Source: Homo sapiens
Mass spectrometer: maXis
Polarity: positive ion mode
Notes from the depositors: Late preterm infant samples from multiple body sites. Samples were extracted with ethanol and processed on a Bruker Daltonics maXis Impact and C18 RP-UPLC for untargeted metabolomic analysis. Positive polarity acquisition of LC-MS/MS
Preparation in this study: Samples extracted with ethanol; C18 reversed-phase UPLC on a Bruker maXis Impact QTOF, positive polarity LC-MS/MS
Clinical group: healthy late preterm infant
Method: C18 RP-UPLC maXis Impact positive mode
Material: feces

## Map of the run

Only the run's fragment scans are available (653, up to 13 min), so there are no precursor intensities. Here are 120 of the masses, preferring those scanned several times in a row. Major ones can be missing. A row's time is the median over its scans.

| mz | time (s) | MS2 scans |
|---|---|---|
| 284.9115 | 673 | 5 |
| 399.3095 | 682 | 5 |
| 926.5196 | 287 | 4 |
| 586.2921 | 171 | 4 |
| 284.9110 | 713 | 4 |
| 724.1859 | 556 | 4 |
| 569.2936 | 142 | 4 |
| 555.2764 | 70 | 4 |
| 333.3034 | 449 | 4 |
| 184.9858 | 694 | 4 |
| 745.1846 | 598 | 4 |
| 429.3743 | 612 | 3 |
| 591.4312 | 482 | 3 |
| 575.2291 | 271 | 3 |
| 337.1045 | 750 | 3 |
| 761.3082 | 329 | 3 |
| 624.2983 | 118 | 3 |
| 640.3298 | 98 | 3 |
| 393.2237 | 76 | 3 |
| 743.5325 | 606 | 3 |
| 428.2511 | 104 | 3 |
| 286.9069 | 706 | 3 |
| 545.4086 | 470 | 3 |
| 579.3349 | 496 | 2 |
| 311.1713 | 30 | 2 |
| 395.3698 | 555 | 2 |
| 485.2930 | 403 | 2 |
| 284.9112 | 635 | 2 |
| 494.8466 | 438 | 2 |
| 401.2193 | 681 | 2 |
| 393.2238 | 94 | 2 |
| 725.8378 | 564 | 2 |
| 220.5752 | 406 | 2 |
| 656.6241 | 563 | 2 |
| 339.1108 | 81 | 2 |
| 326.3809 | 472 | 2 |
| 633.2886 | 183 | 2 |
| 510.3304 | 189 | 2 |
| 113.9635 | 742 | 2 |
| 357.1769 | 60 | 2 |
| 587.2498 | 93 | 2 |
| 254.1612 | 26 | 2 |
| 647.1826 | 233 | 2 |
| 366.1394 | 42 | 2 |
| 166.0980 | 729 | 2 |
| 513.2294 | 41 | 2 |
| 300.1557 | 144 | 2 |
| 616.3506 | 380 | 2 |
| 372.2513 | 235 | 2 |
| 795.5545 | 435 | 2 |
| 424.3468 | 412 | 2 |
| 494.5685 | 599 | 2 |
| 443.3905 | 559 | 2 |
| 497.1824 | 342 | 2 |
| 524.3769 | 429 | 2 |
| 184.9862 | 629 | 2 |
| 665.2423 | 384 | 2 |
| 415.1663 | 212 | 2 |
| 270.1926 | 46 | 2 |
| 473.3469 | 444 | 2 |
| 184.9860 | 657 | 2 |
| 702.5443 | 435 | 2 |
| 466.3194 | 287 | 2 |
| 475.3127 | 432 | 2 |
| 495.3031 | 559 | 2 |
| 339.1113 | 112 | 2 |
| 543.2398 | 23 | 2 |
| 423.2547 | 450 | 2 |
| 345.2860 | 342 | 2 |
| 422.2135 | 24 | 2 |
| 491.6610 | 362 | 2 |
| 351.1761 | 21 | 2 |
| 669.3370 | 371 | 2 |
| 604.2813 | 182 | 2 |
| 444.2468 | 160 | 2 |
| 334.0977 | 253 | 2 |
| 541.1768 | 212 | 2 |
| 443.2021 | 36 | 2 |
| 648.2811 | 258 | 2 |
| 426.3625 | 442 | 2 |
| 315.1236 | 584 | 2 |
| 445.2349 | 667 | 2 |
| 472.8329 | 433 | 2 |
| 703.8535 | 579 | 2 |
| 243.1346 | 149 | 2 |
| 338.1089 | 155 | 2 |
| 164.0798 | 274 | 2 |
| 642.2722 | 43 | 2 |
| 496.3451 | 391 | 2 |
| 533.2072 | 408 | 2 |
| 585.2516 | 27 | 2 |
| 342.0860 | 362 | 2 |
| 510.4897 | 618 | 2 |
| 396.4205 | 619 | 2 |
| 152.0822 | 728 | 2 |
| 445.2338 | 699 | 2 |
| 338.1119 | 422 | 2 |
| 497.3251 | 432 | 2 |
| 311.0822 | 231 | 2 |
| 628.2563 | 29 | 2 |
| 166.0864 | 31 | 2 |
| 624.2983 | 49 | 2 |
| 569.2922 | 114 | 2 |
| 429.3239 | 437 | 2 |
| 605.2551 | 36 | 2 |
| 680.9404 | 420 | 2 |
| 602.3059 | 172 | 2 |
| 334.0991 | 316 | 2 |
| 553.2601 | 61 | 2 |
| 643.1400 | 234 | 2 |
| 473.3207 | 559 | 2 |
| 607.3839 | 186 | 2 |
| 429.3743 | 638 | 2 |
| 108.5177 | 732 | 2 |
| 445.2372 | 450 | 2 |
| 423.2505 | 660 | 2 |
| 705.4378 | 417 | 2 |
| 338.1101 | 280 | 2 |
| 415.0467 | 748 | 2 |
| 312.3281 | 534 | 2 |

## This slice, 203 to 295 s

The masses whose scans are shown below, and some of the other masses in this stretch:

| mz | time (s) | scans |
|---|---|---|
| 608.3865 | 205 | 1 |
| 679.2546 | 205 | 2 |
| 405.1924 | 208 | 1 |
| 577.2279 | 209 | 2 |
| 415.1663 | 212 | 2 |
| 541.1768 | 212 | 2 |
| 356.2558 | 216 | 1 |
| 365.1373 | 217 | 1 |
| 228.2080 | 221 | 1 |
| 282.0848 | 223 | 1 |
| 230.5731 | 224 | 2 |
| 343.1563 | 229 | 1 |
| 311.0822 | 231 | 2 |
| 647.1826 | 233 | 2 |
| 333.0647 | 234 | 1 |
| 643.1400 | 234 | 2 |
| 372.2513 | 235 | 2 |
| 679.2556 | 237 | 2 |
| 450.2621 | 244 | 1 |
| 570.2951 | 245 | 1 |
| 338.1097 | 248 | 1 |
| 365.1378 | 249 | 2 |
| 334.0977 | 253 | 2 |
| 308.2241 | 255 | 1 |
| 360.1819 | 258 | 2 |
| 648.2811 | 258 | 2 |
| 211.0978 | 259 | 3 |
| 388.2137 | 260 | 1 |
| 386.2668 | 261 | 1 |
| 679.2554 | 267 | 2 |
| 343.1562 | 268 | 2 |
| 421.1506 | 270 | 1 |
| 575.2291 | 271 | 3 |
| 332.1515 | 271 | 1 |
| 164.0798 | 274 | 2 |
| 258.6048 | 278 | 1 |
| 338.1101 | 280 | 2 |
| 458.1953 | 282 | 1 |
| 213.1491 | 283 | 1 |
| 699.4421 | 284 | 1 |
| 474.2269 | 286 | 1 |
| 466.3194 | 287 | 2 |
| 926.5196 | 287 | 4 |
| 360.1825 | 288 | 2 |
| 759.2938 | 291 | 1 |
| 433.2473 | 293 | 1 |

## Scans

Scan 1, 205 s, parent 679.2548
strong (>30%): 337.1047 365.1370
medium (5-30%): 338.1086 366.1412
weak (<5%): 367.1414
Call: Best ion formula, uncertain: C38H40NaO10+. Another ion of the same compound would help confirm this.

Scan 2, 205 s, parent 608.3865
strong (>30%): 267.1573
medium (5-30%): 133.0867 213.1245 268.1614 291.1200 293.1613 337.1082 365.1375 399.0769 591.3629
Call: [M+NH4]+ of C26H54O14; best candidate, uncertain: HO-PEG13-OH, OCCOCCOCCOCCOCCOCCOCCOCCOCCOCCOCCOCCOCCO.
Annotated peaks: 133.0867 C6H13O3+ | 267.1573 C15H23O4+ | 293.1613 C13H25O7+ | 591.3629 C26H55O14+ loss of NH3
Structure candidates for C26H54O14 [M+NH4]+, most likely first: HO-PEG13-OH, OCCOCCOCCOCCOCCOCCOCCOCCOCCOCCOCCOCCOCCO, p=66% | none of these, p=34%

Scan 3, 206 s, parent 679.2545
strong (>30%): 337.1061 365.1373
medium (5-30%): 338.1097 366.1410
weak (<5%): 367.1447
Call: Best ion formula, uncertain: C38H40NaO10+. Another ion of the same compound would help confirm this.

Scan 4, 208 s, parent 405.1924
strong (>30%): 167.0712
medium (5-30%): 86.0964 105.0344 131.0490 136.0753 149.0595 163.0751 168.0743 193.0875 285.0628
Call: Low-mass fragments fit 86.0964 C5H12N+. Ranked ion formulas (unconfirmed): C23H25N4O3+ 0.14.

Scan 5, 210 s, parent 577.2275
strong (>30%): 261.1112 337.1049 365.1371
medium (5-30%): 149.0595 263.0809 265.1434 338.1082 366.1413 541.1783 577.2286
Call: [M+Na]+ of C27H38O12; a weak lead is Ssioriside, COc1cc(CC(CO)C(COC2OCC(O)C(O)C2O)Cc2cc(OC)c(O)c(OC)c2)cc(OC)c1O or something close to it. Another ion of the same compound would help confirm this.
Annotated peaks: 337.1049 C18H18NaO5+ | 365.1371 C20H22NaO5+ | 577.2286 C27H38NaO12+ (precursor)

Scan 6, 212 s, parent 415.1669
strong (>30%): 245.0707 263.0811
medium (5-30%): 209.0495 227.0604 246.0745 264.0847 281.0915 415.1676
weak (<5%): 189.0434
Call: Best ion formula, uncertain: C30H23O2+. Possibly formed in the source. Some main peaks are unassigned, so the spectrum may be mixed.

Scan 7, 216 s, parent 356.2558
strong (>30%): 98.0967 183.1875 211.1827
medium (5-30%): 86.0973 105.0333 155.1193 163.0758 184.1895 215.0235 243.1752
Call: Best ion formula, uncertain: C18H34N3O4+.
Annotated peaks: 86.0973 C5H12N+ | 98.0967 C6H12N+ | 105.0333 C7H5O+ | 155.1193 C8H15N2O+ | 163.0758 C10H11O2+ | 183.1875 C11H23N2+ | 211.1827 C12H23N2O+ | 243.1752 C17H23O+

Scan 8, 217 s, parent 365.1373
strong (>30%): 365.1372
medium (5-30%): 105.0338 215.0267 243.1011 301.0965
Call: [M+Na]+ of C20H22O5; a weak lead is Di(propylene glycol) dibenzoate, CC(COCC(C)OC(=O)c1ccccc1)OC(=O)c1ccccc1 or something close to it. A better scan would help confirm this.
Annotated peaks: 105.0338 C7H5O+ | 365.1372 C20H22NaO5+ (precursor)
Structure candidates for C20H22O5 [M+Na]+, most likely first: Di(propylene glycol) dibenzoate, CC(COCC(C)OC(=O)c1ccccc1)OC(=O)c1ccccc1, p=10% | 3-(3-benzoyloxypropoxy)propyl benzoate, O=C(OCCCOCCCOC(=O)c1ccccc1)c1ccccc1, p=5% | 2-(2-benzoyloxypropoxy)propyl benzoate, CC(COC(=O)c1ccccc1)OCC(C)OC(=O)c1ccccc1, p=4% | [2-(benzoyloxymethyl)-2-(hydroxymethyl)butyl] benzoate, CCC(CO)(COC(=O)c1ccccc1)COC(=O)c1ccccc1, p=3% | none of these, p=78%

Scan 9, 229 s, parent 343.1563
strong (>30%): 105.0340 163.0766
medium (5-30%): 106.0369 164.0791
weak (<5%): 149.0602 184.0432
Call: [M+H]+ of C20H22O5; best candidate, uncertain: Di(propylene glycol) dibenzoate, CC(COCC(C)OC(=O)c1ccccc1)OC(=O)c1ccccc1. Class: Benzene and substituted derivatives.
Annotated peaks: 105.0340 C7H5O+ | 163.0766 C10H11O2+
Structure candidates for C20H22O5 [M+H]+, most likely first: Di(propylene glycol) dibenzoate, CC(COCC(C)OC(=O)c1ccccc1)OC(=O)c1ccccc1, p=60% | 2-(2-benzoyloxypropoxy)propyl benzoate, CC(COC(=O)c1ccccc1)OCC(C)OC(=O)c1ccccc1, p=11% | 3-(3-benzoyloxypropoxy)propyl benzoate, O=C(OCCCOCCCOC(=O)c1ccccc1)c1ccccc1, p=10% | 2-(1-benzoyloxypropan-2-yloxy)propyl benzoate, CC(COC(=O)c1ccccc1)OC(C)COC(=O)c1ccccc1, p=9% | none of these, p=10%

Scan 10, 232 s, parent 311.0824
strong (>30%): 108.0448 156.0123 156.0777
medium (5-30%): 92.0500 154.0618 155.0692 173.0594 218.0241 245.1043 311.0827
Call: Likely Sulfadimethoxine, COc1cc(NS(=O)(=O)c2ccc(N)cc2)nc(OC)n1 (C12H14N4O4S, [M+H]+).
Annotated peaks: 92.0500 C6H6N+ | 108.0448 C6H6NO+ | 154.0618 C6H8N3O2+ | 156.0123 C6H6NO2S+ | 156.0777 C6H10N3O2+ | 218.0241 C6H8N3O4S+ loss of C6H7N | 245.1043 C12H13N4O2+ loss of H2O2S | 311.0827 C12H15N4O4S+ (precursor)
Structure candidates for C12H14N4O4S [M+H]+, most likely first: Sulfadimethoxine, COc1cc(NS(=O)(=O)c2ccc(N)cc2)nc(OC)n1, p=79% | sulphamoprine, COc1cc(OC)nc(NS(=O)(=O)c2ccc(N)cc2)n1, p=9% | Sulfadoxine, COc1ncnc(NS(=O)(=O)c2ccc(N)cc2)c1OC, p=5% | none of these, p=7%

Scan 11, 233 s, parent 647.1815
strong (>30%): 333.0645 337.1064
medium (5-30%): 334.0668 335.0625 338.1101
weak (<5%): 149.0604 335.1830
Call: Ranked ion formulas (unconfirmed): C27H35O18+ 0.49.

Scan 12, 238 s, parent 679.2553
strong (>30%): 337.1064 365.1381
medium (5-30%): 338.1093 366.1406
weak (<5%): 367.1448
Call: Ranked ion formulas (unconfirmed): C31H44NaO15+ 0.08.

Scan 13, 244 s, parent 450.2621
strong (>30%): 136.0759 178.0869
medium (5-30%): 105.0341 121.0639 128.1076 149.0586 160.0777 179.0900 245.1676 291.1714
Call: Ion C23H36N3O6+, likely [M+H]+ of C23H35N3O6; structure open.
Annotated peaks: 105.0341 C7H5O+ | 128.1076 C7H14NO+ | 136.0759 C8H10NO+ | 160.0777 C10H10NO+ | 178.0869 C10H12NO2+ | 245.1676 C15H21N2O+ | 291.1714 C16H23N2O3+

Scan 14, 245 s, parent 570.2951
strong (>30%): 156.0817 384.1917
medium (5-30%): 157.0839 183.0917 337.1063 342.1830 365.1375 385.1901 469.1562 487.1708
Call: Best ion formula, uncertain: C29H40N5O7+.
Annotated peaks: 156.0817 C11H10N+ | 183.0917 C12H11N2+ | 385.1901 C20H25N4O4+

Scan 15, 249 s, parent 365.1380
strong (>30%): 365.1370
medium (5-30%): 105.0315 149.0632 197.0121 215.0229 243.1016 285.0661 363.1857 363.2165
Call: Best ion formula, uncertain: C20H22NaO5+. A better scan would help confirm this.

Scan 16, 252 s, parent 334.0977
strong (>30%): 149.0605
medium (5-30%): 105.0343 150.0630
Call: Unknown.

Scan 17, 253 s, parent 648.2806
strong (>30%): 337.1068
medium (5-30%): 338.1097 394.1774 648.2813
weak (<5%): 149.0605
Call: Ranked ion formulas (unconfirmed): C36H42NO10+ 0.14.

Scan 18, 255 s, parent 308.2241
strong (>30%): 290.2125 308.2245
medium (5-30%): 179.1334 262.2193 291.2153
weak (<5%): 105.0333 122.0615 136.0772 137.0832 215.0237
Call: Ion C18H30NO3+, likely [M+H]+ of C18H29NO3; structure open. A better scan would help confirm this.
Annotated peaks: 105.0333 C7H5O+ | 122.0615 C7H8NO+ | 136.0772 C8H10NO+ | 262.2193 C17H28NO+ loss of CH2O2 | 290.2125 C18H28NO2+ loss of H2O | 308.2245 C18H30NO3+ (precursor)

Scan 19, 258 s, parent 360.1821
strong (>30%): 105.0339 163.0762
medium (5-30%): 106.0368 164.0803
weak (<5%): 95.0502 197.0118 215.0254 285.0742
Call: [M+NH4]+ of C20H22O5; best candidate, uncertain: Di(propylene glycol) dibenzoate, CC(COCC(C)OC(=O)c1ccccc1)OC(=O)c1ccccc1. Class: Benzene and substituted derivatives.
Annotated peaks: 105.0339 C7H5O+ | 163.0762 C10H11O2+
Structure candidates for C20H22O5 [M+NH4]+, most likely first: Di(propylene glycol) dibenzoate, CC(COCC(C)OC(=O)c1ccccc1)OC(=O)c1ccccc1, p=63% | 2-(2-benzoyloxypropoxy)propyl benzoate, CC(COC(=O)c1ccccc1)OCC(C)OC(=O)c1ccccc1, p=14% | 2-(1-benzoyloxypropan-2-yloxy)propyl benzoate, CC(COC(=O)c1ccccc1)OC(C)COC(=O)c1ccccc1, p=6% | 3-(3-benzoyloxypropoxy)propyl benzoate, O=C(OCCCOCCCOC(=O)c1ccccc1)c1ccccc1, p=4% | none of these, p=13%

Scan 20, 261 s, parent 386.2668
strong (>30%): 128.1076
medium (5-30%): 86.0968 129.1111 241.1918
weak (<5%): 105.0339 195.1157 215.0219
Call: Ion C19H36N3O5+, likely [M+H]+ of C19H35N3O5; structure open.
Annotated peaks: 86.0968 C5H12N+ | 105.0339 C7H5O+ | 128.1076 C7H14NO+ | 241.1918 C13H25N2O2+

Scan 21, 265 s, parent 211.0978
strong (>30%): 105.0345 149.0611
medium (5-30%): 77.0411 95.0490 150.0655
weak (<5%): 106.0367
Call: Likely 2-(2-Hydroxyethoxy)ethyl benzoate, O=C(OCCOCCO)c1ccccc1 (C11H14O4, [M+H]+).
Annotated peaks: 95.0490 C6H7O+ | 105.0345 C7H5O+ benzoyl | 149.0611 C9H9O2+ loss of C2H6O2
Structure candidates for C11H14O4 [M+H]+, most likely first: 2-(2-Hydroxyethoxy)ethyl benzoate, O=C(OCCOCCO)c1ccccc1, p=75% | none of these, p=25%

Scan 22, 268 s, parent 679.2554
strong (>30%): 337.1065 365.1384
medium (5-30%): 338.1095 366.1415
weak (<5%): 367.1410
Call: Ranked ion formulas (unconfirmed): C28H43N2O17+ 0.08.

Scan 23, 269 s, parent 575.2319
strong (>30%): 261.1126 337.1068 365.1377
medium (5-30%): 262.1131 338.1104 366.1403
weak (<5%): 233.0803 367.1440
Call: Best ion formula, uncertain: C31H36NaO9+. A better scan would help confirm this.

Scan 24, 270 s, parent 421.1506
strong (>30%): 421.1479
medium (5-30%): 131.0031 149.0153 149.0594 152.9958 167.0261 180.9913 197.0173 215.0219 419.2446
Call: Best ion formula, uncertain: C19H26NaO9+. A better scan would help confirm this.

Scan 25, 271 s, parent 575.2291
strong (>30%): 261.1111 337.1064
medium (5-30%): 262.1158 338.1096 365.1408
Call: Best ion formula, uncertain: C31H36NaO9+.

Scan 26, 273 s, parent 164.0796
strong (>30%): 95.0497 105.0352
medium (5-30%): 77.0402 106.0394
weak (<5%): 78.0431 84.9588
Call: Best ion formula, uncertain: C10H11O2+. What was isolated is the M+1 isotope of that ion.

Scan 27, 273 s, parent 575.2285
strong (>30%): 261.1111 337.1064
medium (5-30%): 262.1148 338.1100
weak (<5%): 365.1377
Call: Best ion formula, uncertain: C31H36NaO9+.

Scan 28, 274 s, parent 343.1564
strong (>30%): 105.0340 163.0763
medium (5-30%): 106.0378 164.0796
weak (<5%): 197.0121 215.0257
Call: [M+H]+ of C20H22O5; best candidate, uncertain: Di(propylene glycol) dibenzoate, CC(COCC(C)OC(=O)c1ccccc1)OC(=O)c1ccccc1.
Annotated peaks: 105.0340 C7H5O+ | 163.0763 C10H11O2+
Structure candidates for C20H22O5 [M+H]+, most likely first: Di(propylene glycol) dibenzoate, CC(COCC(C)OC(=O)c1ccccc1)OC(=O)c1ccccc1, p=60% | 2-(2-benzoyloxypropoxy)propyl benzoate, CC(COC(=O)c1ccccc1)OCC(C)OC(=O)c1ccccc1, p=11% | 3-(3-benzoyloxypropoxy)propyl benzoate, O=C(OCCCOCCCOC(=O)c1ccccc1)c1ccccc1, p=10% | 2-(1-benzoyloxypropan-2-yloxy)propyl benzoate, CC(COC(=O)c1ccccc1)OC(C)COC(=O)c1ccccc1, p=9% | none of these, p=10%

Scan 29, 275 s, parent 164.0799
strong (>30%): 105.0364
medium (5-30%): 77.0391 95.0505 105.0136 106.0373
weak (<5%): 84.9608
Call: Best ion formula, uncertain: C10H11O2+. What was isolated is the M+1 isotope of that ion.

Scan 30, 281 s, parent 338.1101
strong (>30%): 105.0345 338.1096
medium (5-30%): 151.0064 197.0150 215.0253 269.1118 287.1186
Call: Best ion formula, uncertain: C18H18NaO5+. What was isolated is the M+1 isotope of that ion.

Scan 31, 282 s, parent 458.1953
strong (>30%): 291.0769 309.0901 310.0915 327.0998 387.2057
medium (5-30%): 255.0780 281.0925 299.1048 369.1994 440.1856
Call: Ion C23H28N3O7+, likely [M+H]+ of C23H27N3O7; structure open.
Annotated peaks: 255.0780 C14H11N2O3+ | 281.0925 C16H13N2O3+ | 440.1856 C23H26N3O6+ loss of H2O

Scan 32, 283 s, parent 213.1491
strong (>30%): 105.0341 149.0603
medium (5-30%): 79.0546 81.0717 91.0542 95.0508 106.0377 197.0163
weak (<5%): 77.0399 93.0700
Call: Ion formula C12H21O3+; adduct and structure open. A better scan would help confirm this.
Annotated peaks: 77.0399 C6H5+ | 79.0546 C6H7+ | 81.0717 C6H9+ | 91.0542 C7H7+ | 93.0700 C7H9+ | 95.0508 C6H7O+ | 105.0341 C7H5O+

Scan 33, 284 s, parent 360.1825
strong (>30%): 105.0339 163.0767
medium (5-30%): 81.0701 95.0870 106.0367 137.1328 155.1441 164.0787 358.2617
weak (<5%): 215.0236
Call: [M+NH4]+ of C20H22O5; best candidate, uncertain: Di(propylene glycol) dibenzoate, CC(COCC(C)OC(=O)c1ccccc1)OC(=O)c1ccccc1.
Annotated peaks: 81.0701 C6H9+ | 95.0870 C7H11+ | 105.0339 C7H5O+ | 137.1328 C10H17+ | 155.1441 C10H19O+ | 163.0767 C10H11O2+
Structure candidates for C20H22O5 [M+NH4]+, most likely first: Di(propylene glycol) dibenzoate, CC(COCC(C)OC(=O)c1ccccc1)OC(=O)c1ccccc1, p=61% | 2-(2-benzoyloxypropoxy)propyl benzoate, CC(COC(=O)c1ccccc1)OCC(C)OC(=O)c1ccccc1, p=14% | 2-(1-benzoyloxypropan-2-yloxy)propyl benzoate, CC(COC(=O)c1ccccc1)OC(C)COC(=O)c1ccccc1, p=6% | 3-(3-benzoyloxypropoxy)propyl benzoate, O=C(OCCCOCCCOC(=O)c1ccccc1)c1ccccc1, p=4% | none of these, p=15%

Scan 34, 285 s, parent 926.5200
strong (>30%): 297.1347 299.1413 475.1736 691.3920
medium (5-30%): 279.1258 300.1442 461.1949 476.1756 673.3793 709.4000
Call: [M+H]+ of C47H75NO17; probably Nystatin, CC1C=CC=CCCC=CC=CC=CC=CC(OC2OC(C)C(O)C(N)C2O)CC2OC(O)(CC(O)C(O)CCC(O)CC(O)CC(O)CC(=O)OC(C)C(C)C1O)CC(O)C2C(=O)O or a near isomer.
Annotated peaks: 279.1258 C15H19O5+ | 297.1347 C15H21O6+ | 299.1413 C22H19O+ | 673.3793 C34H57O13+ | 691.3920 C34H59O14+ | 709.4000 C34H61O15+
Structure candidates for C47H75NO17 [M+H]+, most likely first: Nystatin, CC1C=CC=CCCC=CC=CC=CC=CC(OC2OC(C)C(O)C(N)C2O)CC2OC(O)(CC(O)C(O)CCC(O)CC(O)CC(O)CC(=O)OC(C)C(C)C1O)CC(O)C2C(=O)O, p=38% | Amphotericin A, CC1C=CC=CCCC=CC=CC=CC=CC(OC2OC(C)C(O)C(N)C2O)CC2OC(O)(CC(O)CC(O)C(O)CCC(O)CC(O)CC(=O)OC(C)C(C)C1O)CC(O)C2C(=O)O, p=7% | CC1C=CC=CC=CC=CC=CC=CC=CC(OC2OC(C)C(O)C(N)C2O)CC2OC(O)(CC(O)CC(O)C(O)CCC(O)CC(O)CC(=O)OC(C)C(C)C1O)C(O)C(O)C2CO, p=5% | CC1C=CC=CCC=CC=CC=CC=CCC(OC2OC(C)C(O)C(N)C2O)CC2OC(O)(CC(O)C(O)CCC(O)CC(O)CC(O)CC(=O)OC(C)C(C)C1O)CC(O)C2C(=O)O, p=4% | CC1C=CC=CC=CC=CC=CC=CCCC(OC2OC(C)C(O)C(N)C2O)CC2OC(O)(CC(O)CC(O)C(O)CCC(O)CC(O)CC(=O)OC(C)C(C)C1O)CC(O)C2C(=O)O, p=4% | none of these, p=42%

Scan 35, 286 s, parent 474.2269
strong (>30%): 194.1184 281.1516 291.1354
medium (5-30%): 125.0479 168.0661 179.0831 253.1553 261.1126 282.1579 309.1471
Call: Ranked ion formulas (unconfirmed): C22H37NO8P+ 0.16.

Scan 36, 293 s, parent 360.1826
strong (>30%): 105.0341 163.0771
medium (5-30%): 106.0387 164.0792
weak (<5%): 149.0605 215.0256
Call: [M+NH4]+ of C20H22O5; best candidate, uncertain: Di(propylene glycol) dibenzoate, CC(COCC(C)OC(=O)c1ccccc1)OC(=O)c1ccccc1. Class: Benzene and substituted derivatives.
Annotated peaks: 105.0341 C7H5O+ | 149.0605 C9H9O2+ | 163.0771 C10H11O2+
Structure candidates for C20H22O5 [M+NH4]+, most likely first: Di(propylene glycol) dibenzoate, CC(COCC(C)OC(=O)c1ccccc1)OC(=O)c1ccccc1, p=63% | 2-(2-benzoyloxypropoxy)propyl benzoate, CC(COC(=O)c1ccccc1)OCC(C)OC(=O)c1ccccc1, p=14% | 2-(1-benzoyloxypropan-2-yloxy)propyl benzoate, CC(COC(=O)c1ccccc1)OC(C)COC(=O)c1ccccc1, p=6% | 3-(3-benzoyloxypropoxy)propyl benzoate, O=C(OCCCOCCCOC(=O)c1ccccc1)c1ccccc1, p=4% | none of these, p=13%

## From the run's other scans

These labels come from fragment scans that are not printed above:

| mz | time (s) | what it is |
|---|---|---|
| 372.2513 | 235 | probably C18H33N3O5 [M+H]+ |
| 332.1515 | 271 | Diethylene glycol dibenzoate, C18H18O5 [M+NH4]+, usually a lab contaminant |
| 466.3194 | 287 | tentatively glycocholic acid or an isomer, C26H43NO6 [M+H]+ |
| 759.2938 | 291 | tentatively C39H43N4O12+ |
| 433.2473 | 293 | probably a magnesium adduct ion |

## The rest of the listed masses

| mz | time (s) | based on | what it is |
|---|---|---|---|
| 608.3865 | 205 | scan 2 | tentatively HO-PEG13-OH, C26H54O14 [M+NH4]+, usually a lab contaminant |
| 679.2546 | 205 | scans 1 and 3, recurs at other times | tentatively C38H40NaO10+ (perhaps background, or a peak's tail) |
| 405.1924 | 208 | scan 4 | no label |
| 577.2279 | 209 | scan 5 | tentatively Ssioriside or an isomer, C27H38O12 [M+Na]+ |
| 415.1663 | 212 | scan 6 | tentatively C30H23O2+ (the spectrum may be mixed) |
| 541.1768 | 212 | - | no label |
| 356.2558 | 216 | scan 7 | tentatively C18H34N3O4+ |
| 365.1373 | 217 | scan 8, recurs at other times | tentatively Di(propylene glycol) dibenzoate or an isomer, C20H22O5 [M+Na]+, usually a lab contaminant (perhaps background, or a peak's tail) |
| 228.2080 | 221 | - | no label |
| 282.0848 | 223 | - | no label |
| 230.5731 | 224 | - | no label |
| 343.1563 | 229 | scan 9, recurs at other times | tentatively Di(propylene glycol) dibenzoate, C20H22O5 [M+H]+, usually a lab contaminant (perhaps background, or a peak's tail) |
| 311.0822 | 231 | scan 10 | likely Sulfadimethoxine, C12H14N4O4S [M+H]+, often an added standard |
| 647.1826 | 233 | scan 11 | no label |
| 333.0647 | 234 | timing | probably [M+Na]+ of the molecule that gives 311.0822 (likely Sulfadimethoxine), often an added standard |
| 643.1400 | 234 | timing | probably [2M+Na]+ of the molecule that gives 311.0822 (likely Sulfadimethoxine), often an added standard |
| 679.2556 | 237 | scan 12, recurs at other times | no label (perhaps background, or a peak's tail) |
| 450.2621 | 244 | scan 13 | probably C23H35N3O6 [M+H]+ |
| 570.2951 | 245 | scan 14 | tentatively C29H40N5O7+ |
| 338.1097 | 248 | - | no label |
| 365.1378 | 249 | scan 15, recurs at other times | tentatively C20H22NaO5+ (perhaps background, or a peak's tail) |
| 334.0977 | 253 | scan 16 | no label |
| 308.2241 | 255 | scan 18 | probably C18H29NO3 [M+H]+ |
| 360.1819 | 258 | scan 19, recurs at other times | tentatively Di(propylene glycol) dibenzoate, C20H22O5 [M+NH4]+, usually a lab contaminant (perhaps background, or a peak's tail) |
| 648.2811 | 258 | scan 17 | no label |
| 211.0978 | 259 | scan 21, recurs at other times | likely 2-(2-Hydroxyethoxy)ethyl benzoate, C11H14O4 [M+H]+, usually a lab contaminant (perhaps background, or a peak's tail) |
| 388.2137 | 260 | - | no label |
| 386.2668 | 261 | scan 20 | probably C19H35N3O5 [M+H]+ |
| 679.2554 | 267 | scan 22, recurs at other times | no label (perhaps background, or a peak's tail) |
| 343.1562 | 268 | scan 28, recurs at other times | tentatively Di(propylene glycol) dibenzoate, C20H22O5 [M+H]+, usually a lab contaminant (perhaps background, or a peak's tail) |
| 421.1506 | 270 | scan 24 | tentatively C19H26NaO9+ |
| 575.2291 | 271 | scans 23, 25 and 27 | tentatively C31H36NaO9+ |
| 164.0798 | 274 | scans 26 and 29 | perhaps an isotope peak of C10H11O2+ |
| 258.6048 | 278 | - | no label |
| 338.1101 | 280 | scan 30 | perhaps an isotope peak of C18H18NaO5+ |
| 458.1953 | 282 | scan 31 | probably C23H27N3O7 [M+H]+ |
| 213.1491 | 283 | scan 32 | probably C12H21O3+ |
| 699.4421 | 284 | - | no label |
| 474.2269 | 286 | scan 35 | no label |
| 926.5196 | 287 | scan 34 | likely Nystatin or an isomer, C47H75NO17 [M+H]+ |
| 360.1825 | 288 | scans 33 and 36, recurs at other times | tentatively Di(propylene glycol) dibenzoate, C20H22O5 [M+NH4]+, usually a lab contaminant (perhaps background, or a peak's tail) |

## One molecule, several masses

- At 231 s, 3 masses probably come from one molecule, likely Sulfadimethoxine (C12H14N4O4S), often an added standard: 311.0822 [M+H]+, 333.0647 [M+Na]+ and 643.1400 [2M+Na]+.